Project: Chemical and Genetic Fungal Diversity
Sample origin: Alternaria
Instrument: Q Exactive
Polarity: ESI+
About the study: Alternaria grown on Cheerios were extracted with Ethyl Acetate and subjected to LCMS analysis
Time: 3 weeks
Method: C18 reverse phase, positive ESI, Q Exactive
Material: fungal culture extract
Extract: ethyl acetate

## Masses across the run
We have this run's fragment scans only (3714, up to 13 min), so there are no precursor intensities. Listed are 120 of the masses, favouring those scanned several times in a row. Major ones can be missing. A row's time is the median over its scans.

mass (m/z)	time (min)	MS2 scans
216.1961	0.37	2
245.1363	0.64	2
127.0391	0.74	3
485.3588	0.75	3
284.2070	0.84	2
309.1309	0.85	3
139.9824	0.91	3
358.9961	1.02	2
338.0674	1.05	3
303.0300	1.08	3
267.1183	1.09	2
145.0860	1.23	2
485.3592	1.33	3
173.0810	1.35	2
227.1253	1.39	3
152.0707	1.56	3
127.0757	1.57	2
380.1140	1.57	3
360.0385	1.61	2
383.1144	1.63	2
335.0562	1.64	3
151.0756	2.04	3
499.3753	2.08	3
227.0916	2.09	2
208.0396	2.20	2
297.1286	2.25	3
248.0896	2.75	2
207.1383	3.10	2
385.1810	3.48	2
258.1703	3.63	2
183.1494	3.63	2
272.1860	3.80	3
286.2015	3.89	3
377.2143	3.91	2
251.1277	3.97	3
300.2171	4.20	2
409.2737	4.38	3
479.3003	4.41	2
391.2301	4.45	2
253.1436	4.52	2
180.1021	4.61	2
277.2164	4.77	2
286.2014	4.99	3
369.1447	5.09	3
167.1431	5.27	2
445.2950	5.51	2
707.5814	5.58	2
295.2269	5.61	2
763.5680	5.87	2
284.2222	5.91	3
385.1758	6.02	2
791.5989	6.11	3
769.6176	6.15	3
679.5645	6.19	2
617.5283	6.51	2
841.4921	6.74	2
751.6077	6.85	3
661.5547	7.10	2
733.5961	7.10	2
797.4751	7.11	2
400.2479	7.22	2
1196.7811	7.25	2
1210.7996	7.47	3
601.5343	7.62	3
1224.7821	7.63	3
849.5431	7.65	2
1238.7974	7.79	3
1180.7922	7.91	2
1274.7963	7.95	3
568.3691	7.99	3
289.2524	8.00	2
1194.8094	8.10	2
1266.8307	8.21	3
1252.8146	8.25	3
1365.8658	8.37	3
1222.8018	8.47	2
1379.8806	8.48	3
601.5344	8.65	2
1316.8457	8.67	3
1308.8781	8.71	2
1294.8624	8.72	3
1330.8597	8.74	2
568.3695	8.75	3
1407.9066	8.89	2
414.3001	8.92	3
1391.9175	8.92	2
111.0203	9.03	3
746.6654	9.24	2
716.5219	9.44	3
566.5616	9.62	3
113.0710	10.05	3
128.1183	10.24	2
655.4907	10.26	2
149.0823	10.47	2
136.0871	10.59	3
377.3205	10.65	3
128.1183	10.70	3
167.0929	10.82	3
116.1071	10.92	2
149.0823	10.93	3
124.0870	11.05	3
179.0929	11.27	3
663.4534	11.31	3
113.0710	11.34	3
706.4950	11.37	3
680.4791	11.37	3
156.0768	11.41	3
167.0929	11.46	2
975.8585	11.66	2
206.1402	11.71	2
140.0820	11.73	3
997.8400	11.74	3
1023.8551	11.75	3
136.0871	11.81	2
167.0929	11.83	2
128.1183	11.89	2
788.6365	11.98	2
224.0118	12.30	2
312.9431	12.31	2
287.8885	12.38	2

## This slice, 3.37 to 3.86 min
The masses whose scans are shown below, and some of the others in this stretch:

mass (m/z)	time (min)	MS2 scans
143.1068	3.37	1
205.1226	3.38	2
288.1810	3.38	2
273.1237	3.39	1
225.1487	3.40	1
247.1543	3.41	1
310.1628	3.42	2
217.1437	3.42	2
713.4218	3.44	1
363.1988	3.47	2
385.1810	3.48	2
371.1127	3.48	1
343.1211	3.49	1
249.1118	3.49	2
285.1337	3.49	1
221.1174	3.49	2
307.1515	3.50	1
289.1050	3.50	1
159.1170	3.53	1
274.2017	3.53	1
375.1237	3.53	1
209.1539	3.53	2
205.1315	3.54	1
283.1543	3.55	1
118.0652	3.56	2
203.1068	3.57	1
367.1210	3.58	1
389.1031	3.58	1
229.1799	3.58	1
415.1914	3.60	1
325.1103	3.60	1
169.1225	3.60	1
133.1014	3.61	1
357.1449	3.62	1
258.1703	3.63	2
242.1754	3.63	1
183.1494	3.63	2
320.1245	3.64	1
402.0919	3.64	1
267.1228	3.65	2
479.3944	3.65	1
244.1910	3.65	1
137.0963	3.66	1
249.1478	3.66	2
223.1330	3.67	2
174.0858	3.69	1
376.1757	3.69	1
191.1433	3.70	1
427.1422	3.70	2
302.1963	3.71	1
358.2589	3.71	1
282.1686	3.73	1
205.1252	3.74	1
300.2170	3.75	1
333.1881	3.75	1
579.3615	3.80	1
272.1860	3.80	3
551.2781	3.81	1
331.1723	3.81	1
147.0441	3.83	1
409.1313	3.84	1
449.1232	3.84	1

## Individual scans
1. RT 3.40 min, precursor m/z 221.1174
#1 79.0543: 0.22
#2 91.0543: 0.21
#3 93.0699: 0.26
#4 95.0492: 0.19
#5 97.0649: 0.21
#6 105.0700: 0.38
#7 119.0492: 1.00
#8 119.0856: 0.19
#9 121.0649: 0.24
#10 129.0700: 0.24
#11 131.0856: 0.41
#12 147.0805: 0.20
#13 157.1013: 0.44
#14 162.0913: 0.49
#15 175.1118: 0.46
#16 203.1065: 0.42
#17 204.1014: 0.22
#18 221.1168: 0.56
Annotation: Ion C13H17O3+, likely [M+H]+ of C13H16O3; structure open.
Fragment ions: 221.1168 C13H17O3+ precursor | 203.1065 C13H15O2+ loss of H2O | 175.1118 C12H15O+ loss of CH2O2 | 157.1013 C12H13+ loss of CH2O2 + H2O | 147.0805 C10H11O+ loss of C3H6O2 | 131.0856 C10H11+ loss of C3H6O3 | 129.0700 C10H9+ loss of C3H8O3 | 121.0649 C8H9O+ | 119.0856 C9H11+ | 119.0492 C8H7O+ | 105.0700 C8H9+ | 97.0649 C6H9O+ | 95.0492 C6H7O+ | 93.0699 C7H9+ | 91.0543 C7H7+ | 79.0543 C6H7+

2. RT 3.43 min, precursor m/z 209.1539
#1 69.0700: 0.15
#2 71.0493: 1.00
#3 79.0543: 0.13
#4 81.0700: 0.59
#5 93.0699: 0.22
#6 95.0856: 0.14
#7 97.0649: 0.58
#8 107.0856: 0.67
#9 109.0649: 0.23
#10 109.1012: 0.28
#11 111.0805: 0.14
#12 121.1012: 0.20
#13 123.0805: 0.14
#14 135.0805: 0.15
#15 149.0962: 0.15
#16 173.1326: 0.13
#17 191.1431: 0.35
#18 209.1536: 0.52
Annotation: Ion formula C13H21O2+; adduct and structure open.
Fragment ions: 209.1536 C13H21O2+ precursor | 191.1431 C13H19O+ loss of H2O | 173.1326 C13H17+ loss of 2 H2O | 149.0962 C10H13O+ loss of C3H8O | 135.0805 C9H11O+ loss of C4H10O | 123.0805 C8H11O+ loss of C5H10O | 111.0805 C7H11O+ loss of C6H10O | 109.1012 C8H13+ | 109.0649 C7H9O+ | 107.0856 C8H11+ | 97.0649 C6H9O+ | 95.0856 C7H11+ | 93.0699 C7H9+ | 81.0700 C6H9+ | 79.0543 C6H7+ | 71.0493 C4H7O+ | 69.0700 C5H9+

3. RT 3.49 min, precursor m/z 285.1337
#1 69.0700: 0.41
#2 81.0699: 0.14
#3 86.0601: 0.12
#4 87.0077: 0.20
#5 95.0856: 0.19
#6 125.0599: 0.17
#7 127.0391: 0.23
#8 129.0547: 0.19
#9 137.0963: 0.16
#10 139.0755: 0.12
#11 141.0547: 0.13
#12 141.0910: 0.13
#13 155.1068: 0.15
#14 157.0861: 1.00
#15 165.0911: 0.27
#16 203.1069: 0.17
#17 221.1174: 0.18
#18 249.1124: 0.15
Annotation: Ion C14H21O6+, likely [M+H]+ of C14H20O6; structure open.
Fragment ions: 249.1124 C14H17O4+ loss of 2 H2O | 221.1174 C13H17O3+ loss of CH2O2 + H2O | 203.1069 C13H15O2+ | 165.0911 C10H13O2+ | 157.0861 C8H13O3+ | 155.1068 C9H15O2+ | 141.0910 C8H13O2+ | 141.0547 C7H9O3+ | 139.0755 C8H11O2+ | 137.0963 C9H13O+ | 129.0547 C6H9O3+ | 127.0391 C6H7O3+ | 125.0599 C7H9O2+ | 95.0856 C7H11+ | 87.0077 C3H3O3+ | 81.0699 C6H9+ | 69.0700 C5H9+

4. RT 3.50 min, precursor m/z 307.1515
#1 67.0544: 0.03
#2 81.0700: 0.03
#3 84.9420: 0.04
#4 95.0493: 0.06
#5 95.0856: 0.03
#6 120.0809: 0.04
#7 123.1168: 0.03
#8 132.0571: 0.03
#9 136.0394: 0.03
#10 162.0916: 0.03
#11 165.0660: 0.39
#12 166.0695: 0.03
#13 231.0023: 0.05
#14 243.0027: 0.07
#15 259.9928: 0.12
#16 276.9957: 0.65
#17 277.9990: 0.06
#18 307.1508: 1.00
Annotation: Ion formula C15H24NaO5+; adduct and structure open. A better scan would help confirm this.

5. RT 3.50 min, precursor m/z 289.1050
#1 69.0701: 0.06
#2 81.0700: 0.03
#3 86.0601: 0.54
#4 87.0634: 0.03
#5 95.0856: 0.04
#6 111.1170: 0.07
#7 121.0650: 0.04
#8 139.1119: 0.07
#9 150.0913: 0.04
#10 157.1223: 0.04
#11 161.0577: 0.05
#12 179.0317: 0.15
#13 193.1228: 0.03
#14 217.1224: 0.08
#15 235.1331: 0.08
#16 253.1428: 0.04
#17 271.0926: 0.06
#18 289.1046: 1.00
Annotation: Best ion formula, uncertain: C14H18NaO5+. A better scan would help confirm this.

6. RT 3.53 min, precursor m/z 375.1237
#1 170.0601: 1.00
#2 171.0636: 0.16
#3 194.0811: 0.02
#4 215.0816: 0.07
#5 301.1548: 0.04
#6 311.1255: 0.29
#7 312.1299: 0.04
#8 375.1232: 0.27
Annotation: Unknown.

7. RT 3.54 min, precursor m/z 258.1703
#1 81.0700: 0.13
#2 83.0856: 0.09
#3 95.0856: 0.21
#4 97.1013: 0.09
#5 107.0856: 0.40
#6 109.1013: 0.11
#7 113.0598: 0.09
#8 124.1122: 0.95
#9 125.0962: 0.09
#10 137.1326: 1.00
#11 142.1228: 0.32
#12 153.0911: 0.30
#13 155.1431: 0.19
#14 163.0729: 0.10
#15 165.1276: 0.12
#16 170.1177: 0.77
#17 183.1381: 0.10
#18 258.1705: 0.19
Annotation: Ion formula C13H24NO4+; adduct and structure open.
Fragment ions: 258.1705 C13H24NO4+ precursor | 183.1381 C11H19O2+ loss of C2H5NO2 | 170.1177 C9H16NO2+ loss of C4H8O2 | 165.1276 C11H17O+ loss of C2H7NO3 | 155.1431 C10H19O+ | 153.0911 C9H13O2+ | 142.1228 C8H16NO+ | 137.1326 C10H17+ | 125.0962 C8H13O+ | 124.1122 C8H14N+ | 113.0598 C6H9O2+ | 109.1013 C8H13+ | 107.0856 C8H11+ | 97.1013 C7H13+ | 95.0856 C7H11+ | 83.0856 C6H11+ | 81.0700 C6H9+

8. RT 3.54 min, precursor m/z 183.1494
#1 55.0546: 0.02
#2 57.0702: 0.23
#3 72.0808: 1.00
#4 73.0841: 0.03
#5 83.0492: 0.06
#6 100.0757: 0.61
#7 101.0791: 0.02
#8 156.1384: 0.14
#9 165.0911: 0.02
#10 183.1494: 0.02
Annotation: Ion formula C10H19N2O+; adduct and structure open.
Fragment ions: 183.1494 C10H19N2O+ precursor | 156.1384 C9H18NO+ loss of HCN | 100.0757 C5H10NO+ loss of C5H9N | 83.0492 C5H7O+ | 72.0808 C4H10N+ | 57.0702 C4H9+

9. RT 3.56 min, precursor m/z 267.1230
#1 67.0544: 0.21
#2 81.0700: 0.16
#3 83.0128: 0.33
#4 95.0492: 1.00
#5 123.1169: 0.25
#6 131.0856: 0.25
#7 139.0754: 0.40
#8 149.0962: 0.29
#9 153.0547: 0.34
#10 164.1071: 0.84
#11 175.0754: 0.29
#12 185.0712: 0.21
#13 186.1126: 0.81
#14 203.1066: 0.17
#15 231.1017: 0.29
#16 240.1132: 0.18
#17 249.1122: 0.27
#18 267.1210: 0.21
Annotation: Ion C14H19O5+, likely [M+H]+ of C14H18O5; structure open.
Chance of each structure for C14H18O5 [M+H]+: 5-hydroxyvertinolide, CC=CC=CC(=O)CC(O)C1(C)OC(=O)C(C)=C1O (0.18) | other (0.82)
Fragment ions: 267.1210 C14H19O5+ precursor | 249.1122 C14H17O4+ loss of H2O | 231.1017 C14H15O3+ loss of 2 H2O | 203.1066 C13H15O2+ loss of CH2O2 + H2O | 175.0754 C11H11O2+ loss of C3H8O3 | 153.0547 C8H9O3+ | 149.0962 C10H13O+ | 139.0754 C8H11O2+ | 131.0856 C10H11+ | 95.0492 C6H7O+ | 83.0128 C4H3O2+ | 81.0700 C6H9+ | 67.0544 C5H7+

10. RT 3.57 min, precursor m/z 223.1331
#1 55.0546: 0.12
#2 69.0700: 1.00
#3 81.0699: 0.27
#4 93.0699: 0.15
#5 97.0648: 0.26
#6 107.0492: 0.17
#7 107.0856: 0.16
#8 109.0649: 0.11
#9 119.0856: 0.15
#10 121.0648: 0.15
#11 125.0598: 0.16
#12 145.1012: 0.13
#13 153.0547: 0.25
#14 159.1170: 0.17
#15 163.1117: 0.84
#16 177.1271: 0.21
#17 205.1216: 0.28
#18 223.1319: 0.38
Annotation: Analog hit: 2-(6-hydroxy-6-methyloctyl)-2H-furan-5-one | CCC(C)(O)CCCCCC1C=CC(=O)O1 | [M+H-H2O]+ | delta +13.9793 | +O -H2. That gives C13H19O3+. Treat the relationship as a lead only.
Fragment ions: 223.1319 C13H19O3+ precursor | 205.1216 C13H17O2+ loss of H2O | 177.1271 C12H17O+ loss of CH2O2 | 163.1117 C11H15O+ loss of C2H4O2 | 153.0547 C8H9O3+ loss of C5H10 | 145.1012 C11H13+ loss of C2H6O3 | 125.0598 C7H9O2+ loss of C6H10O | 121.0648 C8H9O+ | 119.0856 C9H11+ | 109.0649 C7H9O+ | 107.0856 C8H11+ | 107.0492 C7H7O+ | 97.0648 C6H9O+ | 93.0699 C7H9+ | 81.0699 C6H9+ | 69.0700 C5H9+ | 55.0546 C4H7+

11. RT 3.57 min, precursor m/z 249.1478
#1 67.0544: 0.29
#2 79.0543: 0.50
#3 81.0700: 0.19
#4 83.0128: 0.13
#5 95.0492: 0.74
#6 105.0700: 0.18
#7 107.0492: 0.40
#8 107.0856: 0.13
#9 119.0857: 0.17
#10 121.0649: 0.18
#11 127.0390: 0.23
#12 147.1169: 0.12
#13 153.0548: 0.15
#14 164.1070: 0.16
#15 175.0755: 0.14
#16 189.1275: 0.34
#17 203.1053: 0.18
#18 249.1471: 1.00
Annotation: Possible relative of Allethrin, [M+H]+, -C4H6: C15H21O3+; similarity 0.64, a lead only. Formula candidates: C15H21O3+ 0.87. If C15H21O3+: peaks explained: 189.1275 C13H17O+, 175.0755 C11H11O2+, 153.0548 C8H9O3+, 127.0390 C6H7O3+, 121.0649 C8H9O+, 119.0857 C9H11+, 107.0856 C8H11+, 107.0492 C7H7O+, 105.0700 C8H9+, 95.0492 C6H7O+, 83.0128 C4H3O2+, 81.0700 C6H9+, 79.0543 C6H7+, 67.0544 C5H7+. Losses from the precursor: C2H6O to 203.1053, C2H4O2 to 189.1275.

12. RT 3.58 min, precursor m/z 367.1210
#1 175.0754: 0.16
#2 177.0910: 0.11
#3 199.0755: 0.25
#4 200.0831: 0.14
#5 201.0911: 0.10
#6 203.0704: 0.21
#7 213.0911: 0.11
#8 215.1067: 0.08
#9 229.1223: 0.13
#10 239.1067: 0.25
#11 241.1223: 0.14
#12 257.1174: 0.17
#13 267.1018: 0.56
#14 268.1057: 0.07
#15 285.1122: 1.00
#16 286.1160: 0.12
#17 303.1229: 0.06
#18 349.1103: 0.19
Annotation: Ion C18H23O6S+, likely [M+H]+ of C18H22O6S; structure open.
Fragment ions: 349.1103 C18H21O5S+ loss of H2O | 303.1229 C17H19O5+ loss of CH4OS | 285.1122 C17H17O4+ | 267.1018 C17H15O3+ | 257.1174 C16H17O3+ | 241.1223 C16H17O2+ | 239.1067 C16H15O2+ | 229.1223 C15H17O2+ | 215.1067 C14H15O2+ | 213.0911 C14H13O2+ | 203.0704 C12H11O3+ | 201.0911 C13H13O2+ | 200.0831 C13H12O2+• | 199.0755 C13H11O2+ | 177.0910 C11H13O2+ | 175.0754 C11H11O2+

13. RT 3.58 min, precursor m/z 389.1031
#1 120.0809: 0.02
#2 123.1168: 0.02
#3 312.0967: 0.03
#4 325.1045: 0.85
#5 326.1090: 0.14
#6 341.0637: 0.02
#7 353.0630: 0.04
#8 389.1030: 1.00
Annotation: Appears at about the same time as scan 12, and the two masses fit one molecule, C18H22O6S, as [M+H]+ there and [M+Na]+ here. So this ion is probably C18H22NaO6S+.
Fragment ions: 389.1030 C18H22NaO6S+ precursor | 325.1045 C17H18NaO5+ loss of CH4OS

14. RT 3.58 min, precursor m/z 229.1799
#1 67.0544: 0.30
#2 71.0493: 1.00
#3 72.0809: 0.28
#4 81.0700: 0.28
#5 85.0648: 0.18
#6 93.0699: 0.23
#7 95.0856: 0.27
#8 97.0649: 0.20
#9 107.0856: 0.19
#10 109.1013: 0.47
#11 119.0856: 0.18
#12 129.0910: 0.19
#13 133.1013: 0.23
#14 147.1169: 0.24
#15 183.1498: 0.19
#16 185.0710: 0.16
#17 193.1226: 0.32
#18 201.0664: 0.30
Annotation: Ion C13H25O3+, likely [M+H]+ of C13H24O3; structure open.
Fragment ions: 129.0910 C7H13O2+ | 119.0856 C9H11+ | 109.1013 C8H13+ | 107.0856 C8H11+ | 97.0649 C6H9O+ | 95.0856 C7H11+ | 93.0699 C7H9+ | 85.0648 C5H9O+ | 81.0700 C6H9+ | 71.0493 C4H7O+ | 67.0544 C5H7+

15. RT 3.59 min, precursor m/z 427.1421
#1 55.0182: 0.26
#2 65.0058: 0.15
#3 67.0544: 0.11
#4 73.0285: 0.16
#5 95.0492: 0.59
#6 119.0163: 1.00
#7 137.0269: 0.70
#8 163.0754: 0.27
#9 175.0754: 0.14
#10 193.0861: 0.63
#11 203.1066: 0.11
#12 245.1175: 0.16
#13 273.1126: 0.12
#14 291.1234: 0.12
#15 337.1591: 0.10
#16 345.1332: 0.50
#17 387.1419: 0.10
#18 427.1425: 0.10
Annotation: Formula candidates: C20H27O8S+ 0.87. Top candidate: [M+H]+ of C20H26O8S. If C20H27O8S+: fragment formulas: 345.1332 C19H21O6+, 291.1234 C16H19O5+, 273.1126 C16H17O4+, 245.1175 C15H17O3+, 203.1066 C13H15O2+, 193.0861 C11H13O3+, 175.0754 C11H11O2+, 163.0754 C10H11O2+, 137.0269 C4H9O3S+, 119.0163 C4H7O2S+, 95.0492 C6H7O+, 73.0285 C3H5O2+, 67.0544 C5H7+, 65.0058 CH5OS+, 55.0182 C3H3O+.

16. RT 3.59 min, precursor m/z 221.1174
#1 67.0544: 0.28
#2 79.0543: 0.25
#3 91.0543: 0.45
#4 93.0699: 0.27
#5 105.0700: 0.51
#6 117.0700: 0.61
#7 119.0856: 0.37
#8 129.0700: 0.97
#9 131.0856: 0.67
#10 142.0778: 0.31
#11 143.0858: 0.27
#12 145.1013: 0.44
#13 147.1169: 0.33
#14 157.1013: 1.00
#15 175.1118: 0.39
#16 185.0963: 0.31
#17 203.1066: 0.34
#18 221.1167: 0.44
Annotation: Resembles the [M+H-H2O]+ spectrum of 12,15-dihydroxy-7-methyl-8-oxabicyclo[11.3.0]hexadeca-2,10-dien-9-one (CC1CCCC=CC2CC(O)CC2C(O)C=CC(=O)O1, m/z 263.1642); the precursor differs by -C3H6. That gives C13H17O3+. Treat the relationship as a lead only.
Fragment ions: 221.1167 C13H17O3+ precursor | 203.1066 C13H15O2+ loss of H2O | 185.0963 C13H13O+ loss of 2 H2O | 175.1118 C12H15O+ loss of CH2O2 | 157.1013 C12H13+ loss of CH2O2 + H2O | 145.1013 C11H13+ loss of C2H4O3 | 143.0858 C11H11+ loss of C2H6O3 | 131.0856 C10H11+ loss of C3H6O3 | 129.0700 C10H9+ loss of C3H8O3 | 119.0856 C9H11+ | 117.0700 C9H9+ | 105.0700 C8H9+ | 93.0699 C7H9+ | 91.0543 C7H7+ | 79.0543 C6H7+ | 67.0544 C5H7+

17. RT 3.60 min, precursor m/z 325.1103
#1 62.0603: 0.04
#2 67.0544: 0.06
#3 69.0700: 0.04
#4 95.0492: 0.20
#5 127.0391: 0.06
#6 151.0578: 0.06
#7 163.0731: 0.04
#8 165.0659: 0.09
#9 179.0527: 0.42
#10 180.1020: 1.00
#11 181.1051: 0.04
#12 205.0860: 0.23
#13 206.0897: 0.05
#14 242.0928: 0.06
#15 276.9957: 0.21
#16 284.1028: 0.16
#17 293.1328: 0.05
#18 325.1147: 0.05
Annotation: Losses from the precursor: C6H10O4 to 179.0527. Small ions: 127.0391 C6H7O3+, 95.0492 C6H7O+, 67.0544 C5H7+.

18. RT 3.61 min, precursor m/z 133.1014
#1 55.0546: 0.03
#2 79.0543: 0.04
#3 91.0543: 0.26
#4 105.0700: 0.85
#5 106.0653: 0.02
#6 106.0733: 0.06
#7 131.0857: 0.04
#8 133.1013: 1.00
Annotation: Ion formula C10H13+; adduct and structure open.
Fragment ions: 105.0700 C8H9+ loss of C2H4 | 91.0543 C7H7+ loss of C3H6 | 79.0543 C6H7+ loss of C4H6

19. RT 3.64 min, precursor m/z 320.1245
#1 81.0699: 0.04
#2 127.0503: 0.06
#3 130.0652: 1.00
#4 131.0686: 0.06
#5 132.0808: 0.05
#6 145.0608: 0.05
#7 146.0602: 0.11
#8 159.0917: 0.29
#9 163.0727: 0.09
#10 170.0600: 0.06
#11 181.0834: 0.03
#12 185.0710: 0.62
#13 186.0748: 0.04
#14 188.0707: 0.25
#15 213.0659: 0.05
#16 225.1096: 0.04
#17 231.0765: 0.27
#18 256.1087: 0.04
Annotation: [M+H]+ of C15H17N3O5; a weak lead is COC(=O)NCC(=O)NC(Cc1c[nH]c2ccccc12)C(=O)O or something close to it.
Fragment ions: 256.1087 C14H14N3O2+ loss of CH2O2 + H2O | 231.0765 C12H11N2O3+ loss of C3H7NO2 | 213.0659 C12H9N2O2+ | 188.0707 C11H10NO2+ | 185.0710 C11H9N2O+ | 170.0600 C11H8NO+ | 159.0917 C10H11N2+ | 146.0602 C9H8NO+ | 145.0608 C5H9N2O3+ | 132.0808 C9H10N+ | 130.0652 C9H8N+ | 127.0503 C5H7N2O2+

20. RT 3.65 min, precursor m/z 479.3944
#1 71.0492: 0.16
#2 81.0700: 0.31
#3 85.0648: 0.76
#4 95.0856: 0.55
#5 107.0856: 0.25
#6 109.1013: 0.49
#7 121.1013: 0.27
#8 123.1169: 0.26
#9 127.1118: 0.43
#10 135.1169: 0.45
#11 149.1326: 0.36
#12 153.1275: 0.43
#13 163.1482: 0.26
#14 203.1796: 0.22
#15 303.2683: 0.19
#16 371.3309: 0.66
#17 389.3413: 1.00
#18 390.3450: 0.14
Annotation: Formula candidates: C26H55O7+ 0.38. Small ions: 163.1482 C12H19+, 153.1275 C10H17O+, 149.1326 C11H17+, 127.1118 C8H15O+, 109.1013 C8H13+, 107.0856 C8H11+, 95.0856 C7H11+, 85.0648 C5H9O+, 81.0700 C6H9+, 71.0492 C4H7O+.

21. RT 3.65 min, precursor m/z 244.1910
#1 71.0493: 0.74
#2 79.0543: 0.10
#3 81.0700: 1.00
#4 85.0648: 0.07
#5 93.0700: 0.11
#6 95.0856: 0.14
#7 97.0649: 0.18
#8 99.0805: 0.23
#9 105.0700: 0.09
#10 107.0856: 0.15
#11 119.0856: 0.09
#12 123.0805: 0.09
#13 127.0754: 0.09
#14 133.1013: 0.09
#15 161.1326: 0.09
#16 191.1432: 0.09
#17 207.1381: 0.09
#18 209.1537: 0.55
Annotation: Ion C13H26NO3+, likely [M+NH4]+ of C13H22O3; structure open.
Fragment ions: 209.1537 C13H21O2+ loss of H2O + NH3 | 191.1432 C13H19O+ loss of 2 H2O + NH3 | 161.1326 C12H17+ | 127.0754 C7H11O2+ | 123.0805 C8H11O+ | 119.0856 C9H11+ | 107.0856 C8H11+ | 105.0700 C8H9+ | 99.0805 C6H11O+ | 97.0649 C6H9O+ | 95.0856 C7H11+ | 93.0700 C7H9+ | 85.0648 C5H9O+ | 81.0700 C6H9+ | 79.0543 C6H7+ | 71.0493 C4H7O+

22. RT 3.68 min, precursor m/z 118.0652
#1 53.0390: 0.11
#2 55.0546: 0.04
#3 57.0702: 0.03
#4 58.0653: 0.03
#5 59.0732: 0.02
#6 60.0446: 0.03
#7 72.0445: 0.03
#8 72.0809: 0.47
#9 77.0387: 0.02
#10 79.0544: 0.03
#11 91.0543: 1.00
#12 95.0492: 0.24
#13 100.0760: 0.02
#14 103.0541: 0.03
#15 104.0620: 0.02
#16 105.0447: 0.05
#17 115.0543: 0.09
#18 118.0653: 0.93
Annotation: Best ion formula, uncertain: C8H8N+. Likely class: Benzene and substituted derivatives.
Fragment ions: 118.0653 C8H8N+ precursor | 91.0543 C7H7+ loss of HCN | 53.0390 C4H5+ loss of C4H3N

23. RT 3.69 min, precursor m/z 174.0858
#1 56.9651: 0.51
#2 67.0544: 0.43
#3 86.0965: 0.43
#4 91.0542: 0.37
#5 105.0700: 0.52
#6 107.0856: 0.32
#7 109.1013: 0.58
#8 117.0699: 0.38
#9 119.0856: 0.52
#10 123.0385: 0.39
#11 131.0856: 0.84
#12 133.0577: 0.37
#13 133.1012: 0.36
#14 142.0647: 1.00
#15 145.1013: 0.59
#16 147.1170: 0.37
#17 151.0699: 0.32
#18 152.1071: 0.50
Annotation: Not annotated.

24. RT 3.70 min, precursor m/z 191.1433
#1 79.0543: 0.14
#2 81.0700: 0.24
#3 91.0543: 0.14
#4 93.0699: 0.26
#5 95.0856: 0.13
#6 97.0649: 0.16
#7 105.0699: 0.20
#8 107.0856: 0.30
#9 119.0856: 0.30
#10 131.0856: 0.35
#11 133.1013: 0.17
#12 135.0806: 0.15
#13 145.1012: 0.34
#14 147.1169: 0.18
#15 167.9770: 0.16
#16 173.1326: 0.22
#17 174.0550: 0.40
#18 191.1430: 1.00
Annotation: Elutes with scan 21, and the two masses fit one molecule, C13H22O3, as [M+NH4]+ there and [M+H-2H2O]+ here. So this ion is probably C13H19O+.
Fragment ions: 191.1430 C13H19O+ precursor | 173.1326 C13H17+ loss of H2O | 145.1012 C11H13+ loss of C2H6O | 135.0806 C9H11O+ loss of C4H8 | 131.0856 C10H11+ loss of C3H8O | 119.0856 C9H11+ loss of C4H8O | 107.0856 C8H11+ loss of C5H8O | 105.0699 C8H9+ loss of C5H10O | 97.0649 C6H9O+ loss of C7H10 | 95.0856 C7H11+ loss of C6H8O | 93.0699 C7H9+ loss of C6H10O | 91.0543 C7H7+ | 81.0700 C6H9+ | 79.0543 C6H7+

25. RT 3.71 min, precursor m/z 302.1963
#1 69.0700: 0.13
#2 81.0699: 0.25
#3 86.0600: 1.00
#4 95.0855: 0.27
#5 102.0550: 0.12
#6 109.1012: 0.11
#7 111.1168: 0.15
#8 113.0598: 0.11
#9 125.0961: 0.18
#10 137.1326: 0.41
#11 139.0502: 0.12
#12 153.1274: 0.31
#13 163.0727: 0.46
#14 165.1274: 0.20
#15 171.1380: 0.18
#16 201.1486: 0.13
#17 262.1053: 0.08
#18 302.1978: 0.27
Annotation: Ion C15H28NO5+, likely [M+H]+ of C15H27NO5; structure open.
Fragment ions: 302.1978 C15H28NO5+ precursor | 201.1486 C11H21O3+ | 171.1380 C10H19O2+ | 165.1274 C11H17O+ | 153.1274 C10H17O+ | 137.1326 C10H17+ | 125.0961 C8H13O+ | 113.0598 C6H9O2+ | 111.1168 C8H15+ | 109.1012 C8H13+ | 102.0550 C4H8NO2+ | 95.0855 C7H11+ | 86.0600 C4H8NO+ | 81.0699 C6H9+ | 69.0700 C5H9+

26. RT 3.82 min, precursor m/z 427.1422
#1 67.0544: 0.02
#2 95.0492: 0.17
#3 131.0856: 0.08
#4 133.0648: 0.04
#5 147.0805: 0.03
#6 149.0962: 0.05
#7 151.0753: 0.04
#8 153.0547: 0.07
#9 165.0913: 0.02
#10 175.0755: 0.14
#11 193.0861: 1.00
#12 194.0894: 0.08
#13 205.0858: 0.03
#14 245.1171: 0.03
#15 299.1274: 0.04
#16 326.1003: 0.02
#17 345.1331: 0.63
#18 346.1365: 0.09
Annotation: Ion formula C20H27O8S+; adduct and structure open. This ion alone may not settle the call.
Fragment ions: 345.1331 C19H21O6+ | 299.1274 C18H19O4+ | 193.0861 C11H13O3+ | 175.0755 C11H11O2+ | 153.0547 C8H9O3+ | 149.0962 C10H13O+ | 133.0648 C9H9O+ | 131.0856 C10H11+ | 95.0492 C6H7O+

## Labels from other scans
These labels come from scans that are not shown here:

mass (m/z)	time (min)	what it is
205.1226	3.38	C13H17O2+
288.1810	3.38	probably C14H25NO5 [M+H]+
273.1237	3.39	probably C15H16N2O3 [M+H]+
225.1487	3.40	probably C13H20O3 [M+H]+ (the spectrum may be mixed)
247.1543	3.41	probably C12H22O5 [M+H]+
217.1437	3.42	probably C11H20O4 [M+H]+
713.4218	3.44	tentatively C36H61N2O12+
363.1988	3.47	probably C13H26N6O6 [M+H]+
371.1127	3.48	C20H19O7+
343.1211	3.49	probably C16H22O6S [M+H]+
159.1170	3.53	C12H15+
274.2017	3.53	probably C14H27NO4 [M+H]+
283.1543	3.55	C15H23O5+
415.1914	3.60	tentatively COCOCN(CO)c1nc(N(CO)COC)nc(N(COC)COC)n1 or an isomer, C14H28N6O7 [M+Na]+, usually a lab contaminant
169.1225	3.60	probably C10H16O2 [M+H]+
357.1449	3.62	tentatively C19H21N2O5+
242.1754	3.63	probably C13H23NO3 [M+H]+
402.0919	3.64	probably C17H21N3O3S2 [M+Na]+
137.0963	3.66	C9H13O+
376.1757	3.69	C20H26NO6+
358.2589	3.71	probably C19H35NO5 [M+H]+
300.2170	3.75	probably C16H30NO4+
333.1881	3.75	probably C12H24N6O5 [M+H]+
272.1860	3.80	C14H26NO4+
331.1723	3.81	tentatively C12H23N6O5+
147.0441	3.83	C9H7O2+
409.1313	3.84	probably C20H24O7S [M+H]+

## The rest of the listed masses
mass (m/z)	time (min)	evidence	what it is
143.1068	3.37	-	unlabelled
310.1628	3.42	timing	probably [M+Na]+ of the molecule that gives 288.1810 (C14H25NO5)
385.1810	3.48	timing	probably [M+Na]+ of the molecule that gives 363.1988 (C13H26N6O6)
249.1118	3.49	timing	probably [M+H-2H2O]+ of the molecule that gives 285.1337 (C14H20O6)
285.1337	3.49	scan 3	probably C14H20O6 [M+H]+
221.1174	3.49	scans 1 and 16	probably C13H16O3 [M+H]+
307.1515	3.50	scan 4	probably C15H24NaO5+
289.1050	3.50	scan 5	tentatively C14H18NaO5+
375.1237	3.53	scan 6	unlabelled
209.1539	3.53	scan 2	C13H21O2+
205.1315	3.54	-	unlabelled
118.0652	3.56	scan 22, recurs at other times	tentatively C8H8N+ (perhaps background, or a peak's tail)
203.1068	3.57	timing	probably [M+H-H2O]+ of the molecule that gives 221.1174 (C13H16O3)
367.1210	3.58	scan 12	probably C18H22O6S [M+H]+
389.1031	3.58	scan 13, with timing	probably [M+Na]+ of the molecule that gives 367.1210 (C18H22O6S)
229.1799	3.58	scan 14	probably C13H24O3 [M+H]+
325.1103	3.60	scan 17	unlabelled
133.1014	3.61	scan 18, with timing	probably [M+H-2H2O]+ of the molecule that gives 169.1225 (C10H16O2)
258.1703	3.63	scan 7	C13H24NO4+
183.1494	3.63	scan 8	C10H19N2O+
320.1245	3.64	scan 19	tentatively COC(=O)NCC(=O)NC(Cc1c[nH]c2ccccc12)C(=O)O or an isomer, C15H17N3O5 [M+H]+
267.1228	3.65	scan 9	probably C14H18O5 [M+H]+
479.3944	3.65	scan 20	unlabelled
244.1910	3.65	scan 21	probably C13H22O3 [M+NH4]+
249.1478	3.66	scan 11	unlabelled
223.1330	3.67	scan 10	C13H19O3+
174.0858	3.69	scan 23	unlabelled
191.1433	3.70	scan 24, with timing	probably [M+H-2H2O]+ of the molecule that gives 244.1910 (C13H22O3)
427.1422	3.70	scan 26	probably C20H27O8S+
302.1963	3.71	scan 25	probably C15H27NO5 [M+H]+
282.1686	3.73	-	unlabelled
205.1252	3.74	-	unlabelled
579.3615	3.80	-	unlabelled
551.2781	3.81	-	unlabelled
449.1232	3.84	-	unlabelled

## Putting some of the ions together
- At 3.38 min, 2 masses probably come from one molecule, C14H25NO5: 288.1810 [M+H]+ and 310.1628 [M+Na]+.
- At 3.47 min, 2 masses probably come from one molecule, C13H26N6O6: 363.1988 [M+H]+ and 385.1810 [M+Na]+.
- At 3.49 min, 2 masses probably come from one molecule, C14H20O6: 285.1337 [M+H]+ and 249.1118 [M+H-2H2O]+.
- At 3.49 min, 2 masses probably come from one molecule, C13H16O3: 221.1174 [M+H]+ and 203.1068 [M+H-H2O]+.
- At 3.58 min, 2 masses probably come from one molecule, C18H22O6S: 367.1210 [M+H]+ and 389.1031 [M+Na]+.
- At 3.60 min, 2 masses probably come from one molecule, C10H16O2: 169.1225 [M+H]+ and 133.1014 [M+H-2H2O]+.
- At 3.65 min, 2 masses probably come from one molecule, C13H22O3: 244.1910 [M+NH4]+ and 191.1433 [M+H-2H2O]+.